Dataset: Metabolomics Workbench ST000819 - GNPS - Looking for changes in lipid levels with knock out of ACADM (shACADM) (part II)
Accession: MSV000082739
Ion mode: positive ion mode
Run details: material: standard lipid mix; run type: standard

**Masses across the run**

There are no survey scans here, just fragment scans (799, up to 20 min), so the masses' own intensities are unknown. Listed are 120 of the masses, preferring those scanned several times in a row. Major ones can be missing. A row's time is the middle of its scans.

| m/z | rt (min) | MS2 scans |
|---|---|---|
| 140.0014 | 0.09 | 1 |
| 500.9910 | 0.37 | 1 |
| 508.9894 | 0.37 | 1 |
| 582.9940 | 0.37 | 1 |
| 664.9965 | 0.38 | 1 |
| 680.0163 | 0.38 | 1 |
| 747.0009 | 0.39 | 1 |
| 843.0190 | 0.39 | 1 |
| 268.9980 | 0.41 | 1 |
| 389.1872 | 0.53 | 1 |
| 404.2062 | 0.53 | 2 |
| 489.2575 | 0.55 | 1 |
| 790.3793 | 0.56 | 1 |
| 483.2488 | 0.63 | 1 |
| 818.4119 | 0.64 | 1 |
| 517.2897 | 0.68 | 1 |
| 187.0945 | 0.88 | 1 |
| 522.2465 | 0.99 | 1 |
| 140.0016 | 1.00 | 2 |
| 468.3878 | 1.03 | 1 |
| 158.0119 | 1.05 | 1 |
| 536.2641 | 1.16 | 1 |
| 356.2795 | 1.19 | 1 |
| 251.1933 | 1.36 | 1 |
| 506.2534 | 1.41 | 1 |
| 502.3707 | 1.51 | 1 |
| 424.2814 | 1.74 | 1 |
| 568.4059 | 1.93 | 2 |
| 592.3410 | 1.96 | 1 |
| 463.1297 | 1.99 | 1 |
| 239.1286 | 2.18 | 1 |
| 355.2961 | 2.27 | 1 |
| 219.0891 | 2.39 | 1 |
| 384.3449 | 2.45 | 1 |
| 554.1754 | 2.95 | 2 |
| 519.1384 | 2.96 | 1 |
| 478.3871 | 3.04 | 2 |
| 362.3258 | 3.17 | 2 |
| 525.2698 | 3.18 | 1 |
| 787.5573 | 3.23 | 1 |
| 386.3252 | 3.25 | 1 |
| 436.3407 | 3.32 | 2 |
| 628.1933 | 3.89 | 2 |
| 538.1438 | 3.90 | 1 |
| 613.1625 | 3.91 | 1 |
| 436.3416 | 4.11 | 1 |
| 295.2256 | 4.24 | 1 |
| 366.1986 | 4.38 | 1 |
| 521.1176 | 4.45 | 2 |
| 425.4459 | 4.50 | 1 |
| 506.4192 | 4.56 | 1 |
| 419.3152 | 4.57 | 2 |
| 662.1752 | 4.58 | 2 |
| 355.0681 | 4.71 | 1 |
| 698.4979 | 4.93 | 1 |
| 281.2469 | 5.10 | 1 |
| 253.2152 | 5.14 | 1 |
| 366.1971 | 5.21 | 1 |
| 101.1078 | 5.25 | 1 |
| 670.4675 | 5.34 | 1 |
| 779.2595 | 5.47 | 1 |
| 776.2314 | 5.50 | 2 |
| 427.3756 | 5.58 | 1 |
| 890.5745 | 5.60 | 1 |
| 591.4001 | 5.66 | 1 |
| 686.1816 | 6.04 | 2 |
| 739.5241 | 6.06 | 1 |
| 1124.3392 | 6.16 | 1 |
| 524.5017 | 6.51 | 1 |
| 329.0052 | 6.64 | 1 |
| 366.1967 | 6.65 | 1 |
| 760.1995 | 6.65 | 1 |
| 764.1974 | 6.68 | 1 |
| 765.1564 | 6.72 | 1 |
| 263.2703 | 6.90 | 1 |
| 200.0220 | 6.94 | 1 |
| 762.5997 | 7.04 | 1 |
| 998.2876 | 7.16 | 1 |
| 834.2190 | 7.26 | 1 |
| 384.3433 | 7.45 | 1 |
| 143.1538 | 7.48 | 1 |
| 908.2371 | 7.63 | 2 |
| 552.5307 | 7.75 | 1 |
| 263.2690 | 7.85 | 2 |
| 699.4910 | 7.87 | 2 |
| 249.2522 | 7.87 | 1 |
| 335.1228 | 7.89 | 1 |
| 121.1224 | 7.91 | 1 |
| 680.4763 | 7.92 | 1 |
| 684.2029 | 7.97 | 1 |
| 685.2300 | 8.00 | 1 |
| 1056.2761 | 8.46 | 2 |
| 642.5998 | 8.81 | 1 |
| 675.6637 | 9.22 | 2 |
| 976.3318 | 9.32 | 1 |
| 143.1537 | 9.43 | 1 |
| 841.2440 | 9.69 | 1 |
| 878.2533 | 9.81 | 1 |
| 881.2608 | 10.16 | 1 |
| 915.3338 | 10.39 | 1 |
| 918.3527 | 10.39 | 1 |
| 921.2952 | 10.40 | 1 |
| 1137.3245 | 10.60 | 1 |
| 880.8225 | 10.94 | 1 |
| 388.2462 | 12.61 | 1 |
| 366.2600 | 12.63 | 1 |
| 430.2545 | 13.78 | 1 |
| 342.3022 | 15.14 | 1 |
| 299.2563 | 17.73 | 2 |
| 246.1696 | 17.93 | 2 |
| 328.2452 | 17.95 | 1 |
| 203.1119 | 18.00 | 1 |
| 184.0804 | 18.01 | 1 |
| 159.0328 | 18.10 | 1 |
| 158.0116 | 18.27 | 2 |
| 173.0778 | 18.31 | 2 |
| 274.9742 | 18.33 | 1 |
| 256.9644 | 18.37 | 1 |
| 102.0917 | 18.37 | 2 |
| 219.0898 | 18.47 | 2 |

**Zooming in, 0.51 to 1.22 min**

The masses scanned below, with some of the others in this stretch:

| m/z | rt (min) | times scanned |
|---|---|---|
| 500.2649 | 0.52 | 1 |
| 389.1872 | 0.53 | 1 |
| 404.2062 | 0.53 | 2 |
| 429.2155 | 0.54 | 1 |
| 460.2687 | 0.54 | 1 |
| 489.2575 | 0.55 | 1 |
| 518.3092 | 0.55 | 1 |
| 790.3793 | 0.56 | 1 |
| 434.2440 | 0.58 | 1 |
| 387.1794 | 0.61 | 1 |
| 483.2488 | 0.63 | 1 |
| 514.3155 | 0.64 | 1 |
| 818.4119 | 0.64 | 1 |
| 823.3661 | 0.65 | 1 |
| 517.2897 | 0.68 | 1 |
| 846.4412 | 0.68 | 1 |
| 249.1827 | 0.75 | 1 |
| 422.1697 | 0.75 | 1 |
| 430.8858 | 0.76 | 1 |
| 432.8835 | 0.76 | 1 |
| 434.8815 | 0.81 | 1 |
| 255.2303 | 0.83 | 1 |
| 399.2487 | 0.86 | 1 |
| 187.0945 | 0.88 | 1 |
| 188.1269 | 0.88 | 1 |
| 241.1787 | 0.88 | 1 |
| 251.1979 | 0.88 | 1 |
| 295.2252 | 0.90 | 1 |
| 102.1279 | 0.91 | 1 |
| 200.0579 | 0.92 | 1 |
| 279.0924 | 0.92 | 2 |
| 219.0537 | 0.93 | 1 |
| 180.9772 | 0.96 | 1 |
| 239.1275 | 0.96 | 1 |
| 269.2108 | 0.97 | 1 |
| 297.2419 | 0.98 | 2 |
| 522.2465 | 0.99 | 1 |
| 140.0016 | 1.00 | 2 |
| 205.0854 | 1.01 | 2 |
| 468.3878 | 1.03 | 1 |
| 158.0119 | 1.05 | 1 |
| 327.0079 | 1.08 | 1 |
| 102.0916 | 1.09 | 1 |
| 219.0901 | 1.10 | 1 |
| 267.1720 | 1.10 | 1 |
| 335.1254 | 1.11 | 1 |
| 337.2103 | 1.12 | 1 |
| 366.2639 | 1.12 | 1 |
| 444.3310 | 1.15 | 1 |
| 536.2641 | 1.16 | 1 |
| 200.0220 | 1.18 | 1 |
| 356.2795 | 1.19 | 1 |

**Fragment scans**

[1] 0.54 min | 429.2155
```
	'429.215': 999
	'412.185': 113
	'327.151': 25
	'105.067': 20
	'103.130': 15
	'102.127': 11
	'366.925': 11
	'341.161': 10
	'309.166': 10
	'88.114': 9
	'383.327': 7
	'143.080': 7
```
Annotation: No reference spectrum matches. Formula: undetermined. Fragments with one fitting formula: 102.127 C6H16N+.

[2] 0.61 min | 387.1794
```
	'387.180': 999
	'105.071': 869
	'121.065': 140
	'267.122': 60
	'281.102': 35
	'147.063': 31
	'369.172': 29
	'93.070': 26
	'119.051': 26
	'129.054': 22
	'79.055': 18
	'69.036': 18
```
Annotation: Likely formula C22H26O6 ([M+H]+, ion C22H27O6+). (p = 0.90).
Peak assignments: 387.180 = C22H27O6+ precursor | 281.102 = C14H17O6+ | 267.122 = C14H19O5+ | 121.065 = C8H9O+ | 105.071 = C8H9+
Structure candidates for C22H26O6 [M+H]+, most likely first: Cc1ccc(C2OC3COC(c4ccc(C)cc4)OC3C(C(O)CO)O2)cc1, p=0.51 | Cc1ccc(C2OCC(C3OC(c4ccc(C)cc4)OC3C(O)CO)O2)cc1, p=0.05 | Cc1ccc(C2OCC(C(O)C(O)C3COC(c4ccc(C)cc4)O3)O2)cc1, p=0.04 | something else, p=0.40

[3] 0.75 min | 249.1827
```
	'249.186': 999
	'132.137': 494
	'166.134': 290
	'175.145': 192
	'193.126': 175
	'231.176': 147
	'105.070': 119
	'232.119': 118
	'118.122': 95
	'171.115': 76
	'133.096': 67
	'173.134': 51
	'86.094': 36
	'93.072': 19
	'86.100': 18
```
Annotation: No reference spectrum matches. Formula: undetermined.

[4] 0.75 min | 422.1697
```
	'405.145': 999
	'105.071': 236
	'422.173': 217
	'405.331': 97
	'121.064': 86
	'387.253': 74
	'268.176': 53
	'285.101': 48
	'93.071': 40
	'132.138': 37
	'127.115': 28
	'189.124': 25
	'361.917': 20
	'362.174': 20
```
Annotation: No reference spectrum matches. Formula candidates: C20H25FN3O6+, score 0.55; C21H29NO6P+, score 0.15. If C20H25FN3O6+: peaks explained: 405.145 C20H22FN2O6+, 121.064 C8H9O+, 105.071 C5H10FO+. Neutral losses: NH3 to 405.145.

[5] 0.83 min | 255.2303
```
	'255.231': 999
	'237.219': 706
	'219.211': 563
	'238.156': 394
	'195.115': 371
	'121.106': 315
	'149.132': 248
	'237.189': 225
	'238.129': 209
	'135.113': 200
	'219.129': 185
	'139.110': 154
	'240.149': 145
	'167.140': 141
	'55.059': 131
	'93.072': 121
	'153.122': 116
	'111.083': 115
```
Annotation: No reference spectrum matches. Formula: undetermined. Neutral losses: H2O to 237.219.

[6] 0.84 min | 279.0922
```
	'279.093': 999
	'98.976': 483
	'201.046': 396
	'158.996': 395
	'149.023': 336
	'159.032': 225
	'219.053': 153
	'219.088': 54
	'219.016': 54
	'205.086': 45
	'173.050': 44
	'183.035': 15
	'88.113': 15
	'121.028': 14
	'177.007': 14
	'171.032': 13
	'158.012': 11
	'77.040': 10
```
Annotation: Composition C18H16OP+; not identified further. Some main peaks are unassigned, so the spectrum may be mixed.

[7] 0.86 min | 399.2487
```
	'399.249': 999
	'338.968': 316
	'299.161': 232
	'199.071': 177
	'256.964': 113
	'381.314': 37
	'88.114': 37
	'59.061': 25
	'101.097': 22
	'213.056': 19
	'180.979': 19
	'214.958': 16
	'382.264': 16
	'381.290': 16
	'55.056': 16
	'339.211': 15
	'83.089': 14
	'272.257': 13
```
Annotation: Tentative composition C18H40O7P+.

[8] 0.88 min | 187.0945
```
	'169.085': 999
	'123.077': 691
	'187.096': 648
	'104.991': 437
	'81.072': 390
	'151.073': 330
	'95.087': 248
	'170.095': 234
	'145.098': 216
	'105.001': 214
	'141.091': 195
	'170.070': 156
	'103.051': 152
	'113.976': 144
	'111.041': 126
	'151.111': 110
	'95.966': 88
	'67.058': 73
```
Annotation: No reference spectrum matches. Formula: undetermined. Neutral losses: H2O to 169.085, 2 H2O to 151.073.

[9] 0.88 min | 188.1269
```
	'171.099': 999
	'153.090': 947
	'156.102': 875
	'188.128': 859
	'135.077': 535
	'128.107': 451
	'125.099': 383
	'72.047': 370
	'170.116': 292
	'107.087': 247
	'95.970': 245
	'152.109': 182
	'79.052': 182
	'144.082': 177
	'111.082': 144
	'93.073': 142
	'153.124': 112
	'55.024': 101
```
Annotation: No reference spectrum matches. Formula: undetermined. Neutral losses: NH3 to 171.099, H2O to 170.116, CH4O to 156.102, H2O + NH3 to 153.090.

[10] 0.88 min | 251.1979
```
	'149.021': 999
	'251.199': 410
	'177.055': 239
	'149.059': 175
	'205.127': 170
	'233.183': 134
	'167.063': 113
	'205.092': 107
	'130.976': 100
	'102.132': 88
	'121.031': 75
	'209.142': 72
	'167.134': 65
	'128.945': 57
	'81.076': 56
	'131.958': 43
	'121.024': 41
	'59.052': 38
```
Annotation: Tentative composition C16H27O2+. May be an in-source fragment.

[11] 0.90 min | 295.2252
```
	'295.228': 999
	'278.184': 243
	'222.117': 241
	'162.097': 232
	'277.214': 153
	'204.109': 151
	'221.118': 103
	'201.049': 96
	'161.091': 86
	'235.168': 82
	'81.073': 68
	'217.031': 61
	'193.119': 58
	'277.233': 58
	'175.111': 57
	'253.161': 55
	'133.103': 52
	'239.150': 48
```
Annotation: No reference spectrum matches. Formula: undetermined. Neutral losses: H2O to 277.214.

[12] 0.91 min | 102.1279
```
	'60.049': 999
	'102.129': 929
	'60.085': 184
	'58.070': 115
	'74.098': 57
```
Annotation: Tentative composition C6H16N+.

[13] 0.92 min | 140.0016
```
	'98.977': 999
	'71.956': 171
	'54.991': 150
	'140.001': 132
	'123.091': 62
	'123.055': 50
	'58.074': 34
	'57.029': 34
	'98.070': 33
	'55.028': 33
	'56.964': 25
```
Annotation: Likely inorganic or metal-containing ion. (p = 0.80)

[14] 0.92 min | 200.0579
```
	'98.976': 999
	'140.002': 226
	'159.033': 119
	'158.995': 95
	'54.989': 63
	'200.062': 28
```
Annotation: Probably not a sample metabolite as such: calcium adduct ion, CaC7H14NO3+. (p = 0.58)

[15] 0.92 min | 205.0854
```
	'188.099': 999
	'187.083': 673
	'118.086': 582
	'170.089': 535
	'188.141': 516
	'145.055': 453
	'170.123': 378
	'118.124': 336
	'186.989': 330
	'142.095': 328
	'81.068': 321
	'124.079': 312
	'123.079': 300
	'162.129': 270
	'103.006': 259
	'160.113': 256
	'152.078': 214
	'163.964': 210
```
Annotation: Tentative composition C12H13O3+. A better scan would help confirm this. Some main peaks are unassigned, so the spectrum may be mixed.

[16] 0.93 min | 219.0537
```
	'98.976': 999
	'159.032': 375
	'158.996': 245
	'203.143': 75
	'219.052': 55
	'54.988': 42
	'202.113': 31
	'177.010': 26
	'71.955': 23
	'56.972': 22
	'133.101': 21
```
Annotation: Likely metal adduct ion. (p = 0.60)

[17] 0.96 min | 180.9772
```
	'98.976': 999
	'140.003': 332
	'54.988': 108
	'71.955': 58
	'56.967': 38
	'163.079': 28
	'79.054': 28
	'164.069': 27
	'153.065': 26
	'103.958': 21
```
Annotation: Likely inorganic or metal-containing ion. (p = 0.80)

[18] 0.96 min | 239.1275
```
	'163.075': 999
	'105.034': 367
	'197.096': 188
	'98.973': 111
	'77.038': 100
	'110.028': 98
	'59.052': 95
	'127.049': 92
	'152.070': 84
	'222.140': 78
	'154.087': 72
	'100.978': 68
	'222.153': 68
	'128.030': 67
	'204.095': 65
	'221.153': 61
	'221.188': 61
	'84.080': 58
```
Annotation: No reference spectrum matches. Formula candidates: C13H19O4+, score 0.56. Top candidate: [M+H]+ of C13H18O4. If C13H19O4+: assigned ions: 163.075 C10H11O2+, 105.034 C7H5O+, 77.038 C6H5+.

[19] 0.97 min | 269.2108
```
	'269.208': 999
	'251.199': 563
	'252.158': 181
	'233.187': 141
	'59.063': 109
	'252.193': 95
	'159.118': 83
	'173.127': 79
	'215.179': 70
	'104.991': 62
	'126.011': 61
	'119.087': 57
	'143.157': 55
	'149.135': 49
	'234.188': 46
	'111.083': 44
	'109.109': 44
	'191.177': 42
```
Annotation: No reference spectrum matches. Formula: undetermined. Neutral losses: H2O to 251.199, 3 H2O to 215.179.

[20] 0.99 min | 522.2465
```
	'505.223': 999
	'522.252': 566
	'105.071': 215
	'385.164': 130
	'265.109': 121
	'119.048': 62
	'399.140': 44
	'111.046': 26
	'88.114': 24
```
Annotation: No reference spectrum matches. Formula candidates: C30H36NO7+, score 0.50. Fragments with one fitting formula: 105.071 C8H9+.

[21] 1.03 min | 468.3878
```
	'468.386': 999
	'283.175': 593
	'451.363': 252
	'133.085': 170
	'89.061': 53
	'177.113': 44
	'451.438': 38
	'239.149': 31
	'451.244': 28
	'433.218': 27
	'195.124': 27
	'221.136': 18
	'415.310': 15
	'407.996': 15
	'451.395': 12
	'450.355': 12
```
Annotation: Tentatively Hexaethylene glycol monododecyl ether, CCCCCCCCCCCCOCCOCCOCCOCCOCCOCCO or a related isomer (C24H50O7, [M+NH4]+). (p = 0.51). Class: Organooxygen compounds.
Peak assignments: 468.386 = C24H54NO7+ precursor | 451.363 = C24H51O7+ | 283.175 = C12H27O7+ | 239.149 = C10H23O6+
Structure candidates for C24H50O7 [M+NH4]+, most likely first: Hexaethylene glycol monododecyl ether, CCCCCCCCCCCCOCCOCCOCCOCCOCCOCCO, p=0.43 | CCCCCCCCCCC(C)OCCOCCOCCOCCOCCOCCO (in silico), p=0.04 | CCCCCCCC(CCCC)OCCOCCOCCOCCOCCOCCO, p=0.03 | something else, p=0.50

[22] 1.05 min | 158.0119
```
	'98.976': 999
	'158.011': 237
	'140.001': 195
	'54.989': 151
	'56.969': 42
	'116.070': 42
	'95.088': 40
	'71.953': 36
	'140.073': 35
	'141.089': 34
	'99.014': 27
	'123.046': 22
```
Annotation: Likely inorganic or metal-containing ion. (p = 0.80)

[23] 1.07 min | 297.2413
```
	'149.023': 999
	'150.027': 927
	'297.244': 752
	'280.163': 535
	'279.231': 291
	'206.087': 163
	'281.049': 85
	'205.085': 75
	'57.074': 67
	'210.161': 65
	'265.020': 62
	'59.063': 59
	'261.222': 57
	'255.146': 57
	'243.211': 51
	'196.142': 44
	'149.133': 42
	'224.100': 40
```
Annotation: Tentative composition C18H33O3+. A better scan would help confirm this.

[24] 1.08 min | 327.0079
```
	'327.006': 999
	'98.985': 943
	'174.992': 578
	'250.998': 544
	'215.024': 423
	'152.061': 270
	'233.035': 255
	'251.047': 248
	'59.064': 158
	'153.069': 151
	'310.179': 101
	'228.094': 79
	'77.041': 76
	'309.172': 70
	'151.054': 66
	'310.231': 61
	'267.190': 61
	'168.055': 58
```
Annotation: Likely formula C9H18Cl3O4P ([M+H]+, ion C9H19Cl3O4P+).

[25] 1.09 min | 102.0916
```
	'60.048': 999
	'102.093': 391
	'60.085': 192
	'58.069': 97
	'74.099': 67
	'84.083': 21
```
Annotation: Tentative composition C5H12NO+.

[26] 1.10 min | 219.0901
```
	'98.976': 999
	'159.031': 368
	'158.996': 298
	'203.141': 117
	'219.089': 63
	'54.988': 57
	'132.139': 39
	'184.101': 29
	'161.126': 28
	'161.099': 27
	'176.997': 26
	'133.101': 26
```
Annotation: Likely metal adduct ion. (p = 0.71)

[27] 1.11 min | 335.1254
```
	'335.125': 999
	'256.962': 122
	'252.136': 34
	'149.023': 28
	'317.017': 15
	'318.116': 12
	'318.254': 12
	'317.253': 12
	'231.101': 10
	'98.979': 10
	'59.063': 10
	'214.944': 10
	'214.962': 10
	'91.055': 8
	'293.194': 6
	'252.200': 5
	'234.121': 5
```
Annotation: Composition C19H20NaO4+; not identified further. This ion alone may not settle the call.

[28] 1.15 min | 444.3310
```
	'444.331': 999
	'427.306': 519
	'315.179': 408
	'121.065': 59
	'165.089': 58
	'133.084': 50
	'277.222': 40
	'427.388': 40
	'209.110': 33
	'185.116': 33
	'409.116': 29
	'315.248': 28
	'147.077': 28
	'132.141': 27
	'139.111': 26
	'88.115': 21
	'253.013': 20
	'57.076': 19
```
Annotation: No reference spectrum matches. Formula: undetermined. Neutral losses: NH3 to 427.306. Fragments with one fitting formula: 121.065 C8H9O+.

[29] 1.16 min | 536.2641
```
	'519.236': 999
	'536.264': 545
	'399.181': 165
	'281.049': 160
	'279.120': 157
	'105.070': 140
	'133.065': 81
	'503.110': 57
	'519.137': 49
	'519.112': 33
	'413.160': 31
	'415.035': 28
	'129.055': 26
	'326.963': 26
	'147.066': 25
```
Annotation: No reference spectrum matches. Formula candidates: C26H43NNaO7S+, score 0.21. Neutral losses: NH3 to 519.236. Fragments with one fitting formula: 105.070 C8H9+.

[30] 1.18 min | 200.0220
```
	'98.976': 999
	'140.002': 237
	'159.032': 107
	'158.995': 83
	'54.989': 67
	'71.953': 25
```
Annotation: Probably not a sample metabolite as such: calcium adduct ion, CaC6H10NO4+. (p = 0.80)

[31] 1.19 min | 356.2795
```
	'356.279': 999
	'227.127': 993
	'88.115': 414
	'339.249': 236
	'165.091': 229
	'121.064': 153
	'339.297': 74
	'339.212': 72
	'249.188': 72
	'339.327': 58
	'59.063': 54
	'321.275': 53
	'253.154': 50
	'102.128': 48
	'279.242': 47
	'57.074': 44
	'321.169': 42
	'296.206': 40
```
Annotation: Tentative composition C20H38NO4+. A better scan would help confirm this. (p = 0.90).
Peak assignments: 356.279 = C20H38NO4+ precursor | 227.127 = C12H19O4+ | 165.091 = C10H13O2+ | 121.064 = C8H9O+ | 102.128 = C6H16N+

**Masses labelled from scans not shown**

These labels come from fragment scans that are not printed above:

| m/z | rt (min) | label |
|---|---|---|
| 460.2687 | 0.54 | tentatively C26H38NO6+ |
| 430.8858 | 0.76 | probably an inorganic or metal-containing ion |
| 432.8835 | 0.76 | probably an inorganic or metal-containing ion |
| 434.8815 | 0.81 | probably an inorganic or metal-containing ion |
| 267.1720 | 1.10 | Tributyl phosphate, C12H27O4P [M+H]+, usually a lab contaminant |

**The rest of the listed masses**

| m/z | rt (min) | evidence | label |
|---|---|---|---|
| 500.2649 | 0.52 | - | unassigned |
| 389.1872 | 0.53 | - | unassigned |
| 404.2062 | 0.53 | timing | probably [M+NH4]+ of the molecule that gives 387.1794 (C22H26O6) |
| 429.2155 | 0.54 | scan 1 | unassigned |
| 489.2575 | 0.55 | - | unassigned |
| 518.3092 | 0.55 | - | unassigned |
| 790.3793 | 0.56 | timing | probably [2M+NH4]+ of the molecule that gives 387.1794 (C22H26O6) |
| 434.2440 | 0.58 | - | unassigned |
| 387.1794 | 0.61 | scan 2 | probably C22H26O6 [M+H]+ |
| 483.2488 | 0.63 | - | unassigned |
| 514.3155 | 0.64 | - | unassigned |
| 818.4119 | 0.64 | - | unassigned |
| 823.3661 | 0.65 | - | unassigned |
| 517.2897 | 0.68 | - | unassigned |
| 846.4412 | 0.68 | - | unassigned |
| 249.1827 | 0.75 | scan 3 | unassigned |
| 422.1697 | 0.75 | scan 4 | unassigned |
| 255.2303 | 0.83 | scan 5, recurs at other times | unassigned (perhaps background, or a peak's tail) |
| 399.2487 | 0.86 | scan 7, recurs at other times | tentatively C18H40O7P+ (perhaps background, or a peak's tail) |
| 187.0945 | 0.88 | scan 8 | unassigned |
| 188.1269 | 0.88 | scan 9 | unassigned |
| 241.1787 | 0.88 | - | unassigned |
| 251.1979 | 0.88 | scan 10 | tentatively C16H27O2+ |
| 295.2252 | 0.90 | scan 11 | unassigned |
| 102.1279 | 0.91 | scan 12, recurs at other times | tentatively C6H16N+ (perhaps background, or a peak's tail) |
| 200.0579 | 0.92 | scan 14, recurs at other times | probably a calcium adduct ion (perhaps background, or a peak's tail) |
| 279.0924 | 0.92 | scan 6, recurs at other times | probably C18H16OP+ (the spectrum may be mixed) (perhaps background, or a peak's tail) |
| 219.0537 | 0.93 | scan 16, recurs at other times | probably a metal adduct ion (perhaps background, or a peak's tail) |
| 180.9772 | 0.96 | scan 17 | probably an inorganic or metal-containing ion |
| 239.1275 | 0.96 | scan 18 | unassigned |
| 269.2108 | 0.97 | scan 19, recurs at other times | unassigned (perhaps background, or a peak's tail) |
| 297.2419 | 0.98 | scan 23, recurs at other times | tentatively C18H33O3+ (perhaps background, or a peak's tail) |
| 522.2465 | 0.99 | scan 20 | unassigned |
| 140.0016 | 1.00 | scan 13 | probably an inorganic or metal-containing ion |
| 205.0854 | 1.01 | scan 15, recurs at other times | tentatively C12H13O3+ (the spectrum may be mixed) (perhaps background, or a peak's tail) |
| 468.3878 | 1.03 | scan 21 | tentatively Hexaethylene glycol monododecyl ether or an isomer, C24H50O7 [M+NH4]+, usually a lab contaminant |
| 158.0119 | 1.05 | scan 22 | probably an inorganic or metal-containing ion |
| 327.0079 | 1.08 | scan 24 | probably C9H18Cl3O4P [M+H]+ |
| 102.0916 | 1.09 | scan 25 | tentatively C5H12NO+ |
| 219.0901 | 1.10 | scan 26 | probably a metal adduct ion |
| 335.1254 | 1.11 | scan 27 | probably C19H20NaO4+ |
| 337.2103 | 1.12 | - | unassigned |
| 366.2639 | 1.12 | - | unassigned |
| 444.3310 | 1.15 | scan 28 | unassigned |
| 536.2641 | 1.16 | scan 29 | unassigned |
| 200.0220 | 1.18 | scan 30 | probably a calcium adduct ion |
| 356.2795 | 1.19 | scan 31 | tentatively C20H38NO4+ |

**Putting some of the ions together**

- At 0.61 min, 3 masses probably come from one molecule, C22H26O6: 387.1794 [M+H]+, 404.2062 [M+NH4]+ and 790.3793 [2M+NH4]+.